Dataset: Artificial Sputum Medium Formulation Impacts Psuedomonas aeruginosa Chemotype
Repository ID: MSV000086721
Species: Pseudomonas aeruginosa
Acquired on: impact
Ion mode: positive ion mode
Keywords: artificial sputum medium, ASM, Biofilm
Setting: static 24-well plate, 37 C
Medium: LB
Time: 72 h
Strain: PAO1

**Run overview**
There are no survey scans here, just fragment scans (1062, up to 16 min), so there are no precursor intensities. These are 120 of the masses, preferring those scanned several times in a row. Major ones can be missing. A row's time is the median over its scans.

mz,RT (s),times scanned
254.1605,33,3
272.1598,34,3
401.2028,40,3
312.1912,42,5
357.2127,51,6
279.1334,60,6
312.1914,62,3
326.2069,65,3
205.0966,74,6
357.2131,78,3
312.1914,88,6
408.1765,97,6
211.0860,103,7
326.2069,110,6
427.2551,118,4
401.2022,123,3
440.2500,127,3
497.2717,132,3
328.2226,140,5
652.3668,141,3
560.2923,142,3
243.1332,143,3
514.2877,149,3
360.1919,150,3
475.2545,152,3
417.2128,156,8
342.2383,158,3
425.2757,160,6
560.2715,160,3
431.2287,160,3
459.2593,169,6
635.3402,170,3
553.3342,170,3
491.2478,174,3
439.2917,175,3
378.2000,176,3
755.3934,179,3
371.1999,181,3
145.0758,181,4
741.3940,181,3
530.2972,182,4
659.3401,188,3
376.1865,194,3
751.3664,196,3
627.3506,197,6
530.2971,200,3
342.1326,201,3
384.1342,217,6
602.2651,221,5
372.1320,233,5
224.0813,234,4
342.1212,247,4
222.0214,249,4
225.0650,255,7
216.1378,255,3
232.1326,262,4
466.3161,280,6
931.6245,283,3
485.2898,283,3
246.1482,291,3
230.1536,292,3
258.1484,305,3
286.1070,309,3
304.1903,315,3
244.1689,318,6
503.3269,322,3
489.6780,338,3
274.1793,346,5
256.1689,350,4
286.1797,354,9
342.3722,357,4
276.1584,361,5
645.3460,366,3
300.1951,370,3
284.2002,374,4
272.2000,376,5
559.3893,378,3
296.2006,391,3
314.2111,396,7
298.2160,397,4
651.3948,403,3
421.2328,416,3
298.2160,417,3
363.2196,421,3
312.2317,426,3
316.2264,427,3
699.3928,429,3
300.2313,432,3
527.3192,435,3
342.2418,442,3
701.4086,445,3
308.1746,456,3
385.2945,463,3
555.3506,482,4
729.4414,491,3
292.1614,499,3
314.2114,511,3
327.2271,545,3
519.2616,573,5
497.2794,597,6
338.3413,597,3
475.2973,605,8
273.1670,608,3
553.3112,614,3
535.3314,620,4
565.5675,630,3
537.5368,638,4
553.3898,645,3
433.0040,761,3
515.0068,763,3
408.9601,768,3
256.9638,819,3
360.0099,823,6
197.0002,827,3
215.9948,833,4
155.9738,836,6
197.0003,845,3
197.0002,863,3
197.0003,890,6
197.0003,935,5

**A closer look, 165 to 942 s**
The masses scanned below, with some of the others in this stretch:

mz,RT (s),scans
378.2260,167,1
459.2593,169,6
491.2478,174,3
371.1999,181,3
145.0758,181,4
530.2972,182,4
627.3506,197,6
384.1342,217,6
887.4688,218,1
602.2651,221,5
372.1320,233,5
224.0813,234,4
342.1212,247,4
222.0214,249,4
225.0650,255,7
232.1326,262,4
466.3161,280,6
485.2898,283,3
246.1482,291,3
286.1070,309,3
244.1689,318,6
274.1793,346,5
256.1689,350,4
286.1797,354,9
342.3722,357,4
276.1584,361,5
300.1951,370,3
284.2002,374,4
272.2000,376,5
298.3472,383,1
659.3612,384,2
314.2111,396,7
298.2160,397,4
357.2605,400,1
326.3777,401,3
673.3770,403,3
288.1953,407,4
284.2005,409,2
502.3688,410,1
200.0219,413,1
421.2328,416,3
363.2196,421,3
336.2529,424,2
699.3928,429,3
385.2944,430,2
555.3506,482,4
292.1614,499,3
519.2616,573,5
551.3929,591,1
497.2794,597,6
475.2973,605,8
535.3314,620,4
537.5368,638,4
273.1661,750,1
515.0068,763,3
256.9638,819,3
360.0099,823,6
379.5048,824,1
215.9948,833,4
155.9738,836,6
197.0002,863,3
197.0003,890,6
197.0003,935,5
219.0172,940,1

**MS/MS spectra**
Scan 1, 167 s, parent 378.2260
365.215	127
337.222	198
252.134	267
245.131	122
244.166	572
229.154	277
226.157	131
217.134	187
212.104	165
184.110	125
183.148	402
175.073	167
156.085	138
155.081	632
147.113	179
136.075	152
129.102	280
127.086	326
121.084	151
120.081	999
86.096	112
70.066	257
Small ions: 147.113 C6H15N2O2+, 129.102 C6H13N2O+, 127.086 C6H11N2O+, 86.096 C5H12N+.

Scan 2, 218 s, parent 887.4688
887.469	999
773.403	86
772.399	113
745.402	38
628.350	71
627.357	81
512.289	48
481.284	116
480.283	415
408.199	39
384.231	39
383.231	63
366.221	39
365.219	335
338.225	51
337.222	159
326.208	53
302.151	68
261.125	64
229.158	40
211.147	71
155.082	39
Likely formula C46H62N8O10 ([M+H]+, ion C46H63N8O10+). Estimated probability 0.74.
Fragment ions: 211.147: C16H19+; 229.158: C16H21O+; 384.231: C27H30NO+; 512.289: C32H38N3O3+; 772.399: C41H54N7O8+; 887.469: C46H63N8O10+ (precursor)

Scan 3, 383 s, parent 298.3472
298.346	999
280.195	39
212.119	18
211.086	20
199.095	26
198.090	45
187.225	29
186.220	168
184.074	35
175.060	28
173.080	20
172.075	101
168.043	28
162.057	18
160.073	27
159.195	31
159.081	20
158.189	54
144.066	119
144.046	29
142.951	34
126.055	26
Ion formula C20H44N+; adduct and structure open. This scan alone may not settle the call.

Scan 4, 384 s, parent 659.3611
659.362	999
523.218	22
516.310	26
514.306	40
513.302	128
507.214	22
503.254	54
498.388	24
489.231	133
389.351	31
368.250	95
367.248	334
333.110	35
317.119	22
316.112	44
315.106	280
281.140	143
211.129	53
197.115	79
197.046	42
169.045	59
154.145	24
Likely formula C31H56O13 ([M+Na]+, ion C31H56NaO13+). This scan alone may not settle the call. Estimated probability 0.88.
Fragment ions: 197.115: C9H18NaO3+; 317.119: C12H22NaO8+; 367.248: C21H35O5+; 513.302: C25H46NaO9+; 659.362: C31H56NaO13+ (precursor)

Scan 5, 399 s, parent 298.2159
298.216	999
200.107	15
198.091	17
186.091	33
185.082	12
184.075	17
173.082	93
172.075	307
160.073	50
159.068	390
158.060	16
Tentatively CCCCCCCCC=CCc1cc(=O)c2ccccc2[nH]1 or a related isomer (C20H27NO, [M+H]+). Estimated probability 0.53.
Fragment ions: 158.060: C10H8NO+; 159.068: C10H9NO+•; 172.075: C11H10NO+; 184.075: C12H10NO+; 186.091: C12H12NO+; 198.091: C13H12NO+; 298.216: C20H28NO+ (precursor)

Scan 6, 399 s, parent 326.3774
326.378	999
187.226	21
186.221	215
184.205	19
[M]+ of C22H48N; probably Didecyl-dimethylammonium, CCCCCCCCCC[N+](C)(C)CCCCCCCCCC or a near isomer. Estimated probability 0.81. Likely class: Organonitrogen compounds.
Fragment ions: 184.205: C12H26N+; 186.221: C12H28N+; 326.378: C22H48N+ (precursor)

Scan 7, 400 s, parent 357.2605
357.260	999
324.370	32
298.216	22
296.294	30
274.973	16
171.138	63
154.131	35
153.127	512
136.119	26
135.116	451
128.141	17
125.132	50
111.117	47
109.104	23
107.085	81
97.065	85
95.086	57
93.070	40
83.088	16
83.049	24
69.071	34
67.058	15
Small ions: 153.127 C10H17O+, 135.116 C10H15+, 125.132 C9H17+, 111.117 C8H15+, 107.085 C8H11+, 97.065 C6H9O+, 95.086 C7H11+, 93.070 C7H9+.

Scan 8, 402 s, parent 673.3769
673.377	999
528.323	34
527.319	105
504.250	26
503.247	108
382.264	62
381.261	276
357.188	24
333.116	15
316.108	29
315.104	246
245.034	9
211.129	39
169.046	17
Tentatively Rha-Rha-C10-C10, CCCCCCCC(CC(=O)O)OC(=O)CC(CCCCCCC)OC1OC(C)C(O)C(O)C1OC1OC(C)C(O)C(O)C1O or a related isomer (C32H58O13, [M+Na]+). Estimated probability 0.67. Likely class: Fatty Acyls.
Fragment ions: 169.046: C6H10NaO4+; 211.129: C10H20NaO3+; 315.104: C12H20NaO8+; 357.188: C16H30NaO7+; 381.261: C20H38NaO5+; 527.319: C26H48NaO9+; 673.377: C32H58NaO13+ (precursor)

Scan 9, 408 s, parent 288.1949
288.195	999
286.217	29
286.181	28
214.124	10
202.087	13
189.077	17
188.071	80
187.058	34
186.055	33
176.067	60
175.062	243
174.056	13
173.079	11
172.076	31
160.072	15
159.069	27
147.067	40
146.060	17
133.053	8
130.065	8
Ion formula C18H26NO2+; adduct and structure open. This scan alone may not settle the call. Estimated probability 0.95.
Fragment ions: 146.060: C9H8NO+; 147.067: C9H9NO+•; 172.076: C11H10NO+; 175.062: C10H9NO2+•; 188.071: C11H10NO2+; 288.195: C18H26NO2+ (precursor)

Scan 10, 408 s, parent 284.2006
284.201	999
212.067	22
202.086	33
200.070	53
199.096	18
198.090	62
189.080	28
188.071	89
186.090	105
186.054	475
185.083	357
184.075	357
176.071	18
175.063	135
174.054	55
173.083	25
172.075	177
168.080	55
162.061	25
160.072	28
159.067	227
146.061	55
Reads as calcium adduct ion (CaC13H30N3O+). Estimated probability 0.91.

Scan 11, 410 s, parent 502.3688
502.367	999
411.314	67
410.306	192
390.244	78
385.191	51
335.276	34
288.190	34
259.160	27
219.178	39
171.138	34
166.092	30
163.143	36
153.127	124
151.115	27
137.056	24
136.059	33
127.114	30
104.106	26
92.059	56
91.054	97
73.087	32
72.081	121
Ion formula probably C34H48NO2+. This scan alone may not settle the call.

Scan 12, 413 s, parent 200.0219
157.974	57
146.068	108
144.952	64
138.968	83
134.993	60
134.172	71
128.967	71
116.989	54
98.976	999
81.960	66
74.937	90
Reads as inorganic or metal-containing ion. Estimated probability 0.80.

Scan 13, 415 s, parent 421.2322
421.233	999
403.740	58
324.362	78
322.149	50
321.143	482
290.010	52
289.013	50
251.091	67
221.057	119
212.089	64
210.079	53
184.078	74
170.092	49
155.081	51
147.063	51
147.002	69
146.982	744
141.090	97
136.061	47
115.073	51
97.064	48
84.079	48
[M+Na]+ of C18H39O7P; best candidate, uncertain: Tri(butoxyethyl)phosphate, CCCCOCCOP(=O)(OCCOCCCC)OCCOCCCC. Estimated probability 0.56. Likely class: Organic phosphoric acids and derivatives.
Candidates for C18H39O7P [M+Na]+, with the chance of each: 63% Tri(butoxyethyl)phosphate, CCCCOCCOP(=O)(OCCOCCCC)OCCOCCCC; 37% none of these
Fragment ions: 97.064: C6H9O+; 141.090: C8H13O2+; 146.982: C2H5NaO4P+; 321.143: C12H27NaO6P+; 421.233: C18H39NaO7P+ (precursor)

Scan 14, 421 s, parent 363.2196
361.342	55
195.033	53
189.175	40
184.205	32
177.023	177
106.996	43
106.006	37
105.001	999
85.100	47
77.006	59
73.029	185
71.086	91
Ion formula probably C18H35O5S+. This ion alone may not settle the call. Estimated probability 0.56.
Fragment ions: 71.086: C5H11+; 73.029: C3H5O2+; 77.006: C2H5OS+; 85.100: C6H13+; 105.001: C3H5O2S+

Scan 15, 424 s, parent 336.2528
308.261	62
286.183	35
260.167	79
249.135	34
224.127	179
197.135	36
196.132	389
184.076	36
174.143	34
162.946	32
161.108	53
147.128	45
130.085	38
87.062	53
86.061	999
Ion formula C20H34NO3+; adduct and structure open. This scan alone may not settle the call.

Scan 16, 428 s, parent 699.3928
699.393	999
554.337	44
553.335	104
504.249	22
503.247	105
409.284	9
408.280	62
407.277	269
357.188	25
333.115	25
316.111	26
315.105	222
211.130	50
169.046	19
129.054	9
Likely formula C34H60O13 ([M+Na]+, ion C34H60NaO13+). Estimated probability 0.99.
Candidates for C34H60O13 [M+Na]+, with the chance of each: 12% CCCCCCCC=CC(CC(=O)O)OC(=O)CC(CCCCCCC)OC1OC(C)C(O)C(O)C1OC1OC(C)C(O)C(O)C1O (in silico); 88% none of these
Fragment ions: 169.046: C6H10NaO4+; 211.130: C10H20NaO3+; 315.105: C12H20NaO8+; 333.115: C12H22NaO9+; 357.188: C16H30NaO7+; 699.393: C34H60NaO13+ (precursor)

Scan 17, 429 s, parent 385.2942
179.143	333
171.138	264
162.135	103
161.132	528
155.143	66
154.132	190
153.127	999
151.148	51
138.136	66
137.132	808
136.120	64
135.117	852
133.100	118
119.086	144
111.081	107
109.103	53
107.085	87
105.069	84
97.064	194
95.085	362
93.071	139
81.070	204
Ion formula probably C22H41O5+. Estimated probability 0.72.
Fragment ions: 81.070: C6H9+; 95.085: C7H11+; 97.064: C6H9O+; 105.069: C8H9+; 107.085: C8H11+; 111.081: C7H11O+; 119.086: C9H11+; 135.117: C10H15+; 137.132: C10H17+; 151.148: C11H19+; 153.127: C10H17O+; 155.143: C10H19O+; 161.132: C12H17+; 171.138: C10H19O2+; 179.143: C12H19O+

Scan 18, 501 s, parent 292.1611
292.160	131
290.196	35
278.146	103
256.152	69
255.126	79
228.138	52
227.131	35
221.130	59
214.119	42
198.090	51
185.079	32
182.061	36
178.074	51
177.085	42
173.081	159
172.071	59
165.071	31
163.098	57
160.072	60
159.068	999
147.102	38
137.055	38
Small ions: 172.071 C6H10N3O3+. Tentative formulas, best first: C10H22N5O5+ 0.16.

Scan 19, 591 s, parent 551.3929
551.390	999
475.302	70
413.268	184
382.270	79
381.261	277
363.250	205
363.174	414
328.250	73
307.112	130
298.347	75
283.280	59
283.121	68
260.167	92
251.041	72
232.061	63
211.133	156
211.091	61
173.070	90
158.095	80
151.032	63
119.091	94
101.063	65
Small ions: 158.095 C11H12N+.

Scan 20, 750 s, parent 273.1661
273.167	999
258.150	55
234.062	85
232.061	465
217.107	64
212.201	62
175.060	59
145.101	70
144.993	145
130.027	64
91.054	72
Small ions: 145.101 C11H13+, 91.054 C7H7+. Commonly read as 91.054 (benzyl or tropylium), though other structures fit.

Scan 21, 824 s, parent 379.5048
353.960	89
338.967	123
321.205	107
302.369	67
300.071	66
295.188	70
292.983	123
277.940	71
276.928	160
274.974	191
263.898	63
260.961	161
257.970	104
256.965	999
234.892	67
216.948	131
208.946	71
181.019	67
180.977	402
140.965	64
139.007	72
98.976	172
Reads as inorganic or metal-containing ion. Estimated probability 0.65.

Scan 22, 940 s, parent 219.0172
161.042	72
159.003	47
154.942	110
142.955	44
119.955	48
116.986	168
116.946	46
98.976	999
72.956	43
Reads as inorganic or metal-containing ion. This scan alone may not settle the call. Estimated probability 0.78.

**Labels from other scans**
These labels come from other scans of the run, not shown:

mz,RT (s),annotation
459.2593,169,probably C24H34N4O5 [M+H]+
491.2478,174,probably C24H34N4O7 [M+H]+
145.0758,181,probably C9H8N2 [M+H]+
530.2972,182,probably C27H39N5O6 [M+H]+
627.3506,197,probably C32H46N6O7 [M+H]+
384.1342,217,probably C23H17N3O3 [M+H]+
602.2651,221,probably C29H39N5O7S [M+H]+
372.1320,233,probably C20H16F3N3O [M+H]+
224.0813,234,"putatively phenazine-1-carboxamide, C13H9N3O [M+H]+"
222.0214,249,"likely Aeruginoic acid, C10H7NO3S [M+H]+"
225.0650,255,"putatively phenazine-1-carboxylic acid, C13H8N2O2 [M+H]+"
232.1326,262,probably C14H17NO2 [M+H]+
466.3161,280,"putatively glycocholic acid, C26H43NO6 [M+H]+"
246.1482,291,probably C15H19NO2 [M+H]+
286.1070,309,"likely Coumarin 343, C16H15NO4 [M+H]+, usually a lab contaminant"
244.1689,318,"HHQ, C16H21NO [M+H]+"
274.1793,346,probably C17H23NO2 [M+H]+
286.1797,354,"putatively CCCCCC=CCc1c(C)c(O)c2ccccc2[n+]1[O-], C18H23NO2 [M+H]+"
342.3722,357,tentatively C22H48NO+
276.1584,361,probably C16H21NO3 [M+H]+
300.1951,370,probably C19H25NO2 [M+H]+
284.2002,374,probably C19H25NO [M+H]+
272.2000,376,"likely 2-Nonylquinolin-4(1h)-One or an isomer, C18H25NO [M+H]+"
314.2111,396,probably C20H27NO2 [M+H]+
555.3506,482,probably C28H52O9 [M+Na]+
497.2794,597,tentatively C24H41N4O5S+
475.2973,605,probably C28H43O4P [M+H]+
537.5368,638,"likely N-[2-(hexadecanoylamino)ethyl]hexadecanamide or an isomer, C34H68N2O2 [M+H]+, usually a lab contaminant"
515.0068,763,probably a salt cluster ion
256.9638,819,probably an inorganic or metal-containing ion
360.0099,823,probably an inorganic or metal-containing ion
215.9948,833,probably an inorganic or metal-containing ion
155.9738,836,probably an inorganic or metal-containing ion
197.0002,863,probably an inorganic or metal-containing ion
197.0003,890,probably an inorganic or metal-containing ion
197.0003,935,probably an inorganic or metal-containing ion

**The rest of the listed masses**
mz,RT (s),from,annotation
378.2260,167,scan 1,unknown
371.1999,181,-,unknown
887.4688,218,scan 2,probably C46H62N8O10 [M+H]+
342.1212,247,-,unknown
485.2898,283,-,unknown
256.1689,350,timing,probably [M+H-H2O]+ of the molecule that gives 274.1793 (C17H23NO2)
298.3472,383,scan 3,probably C20H44N+
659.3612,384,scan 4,probably C31H56O13 [M+Na]+
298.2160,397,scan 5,"tentatively CCCCCCCCC=CCc1cc(=O)c2ccccc2[nH]1 or an isomer, C20H27NO [M+H]+"
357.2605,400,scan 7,unknown
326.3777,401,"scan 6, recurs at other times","likely Didecyl-dimethylammonium or an isomer, C22H48N [M]+, usually a lab contaminant (perhaps background, or a peak's tail)"
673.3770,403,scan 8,"tentatively Rha-Rha-C10-C10 or an isomer, C32H58O13 [M+Na]+"
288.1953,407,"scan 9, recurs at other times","probably C18H26NO2+ (perhaps background, or a peak's tail)"
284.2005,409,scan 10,probably a calcium adduct ion
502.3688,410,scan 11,tentatively C34H48NO2+
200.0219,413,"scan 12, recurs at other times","probably an inorganic or metal-containing ion (perhaps background, or a peak's tail)"
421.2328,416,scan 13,"tentatively Tri(butoxyethyl)phosphate, C18H39O7P [M+Na]+, usually a lab contaminant"
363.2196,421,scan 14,tentatively C18H35O5S+
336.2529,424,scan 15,probably C20H34NO3+
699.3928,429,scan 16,probably C34H60O13 [M+Na]+
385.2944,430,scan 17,tentatively C22H41O5+
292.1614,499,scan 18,unknown
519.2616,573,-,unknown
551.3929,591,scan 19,unknown
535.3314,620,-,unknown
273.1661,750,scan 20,unknown
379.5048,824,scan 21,probably an inorganic or metal-containing ion
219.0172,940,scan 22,probably an inorganic or metal-containing ion

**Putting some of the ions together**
- At 346 s, 2 masses probably come from one molecule, C17H23NO2: 274.1793 [M+H]+ and 256.1689 [M+H-H2O]+.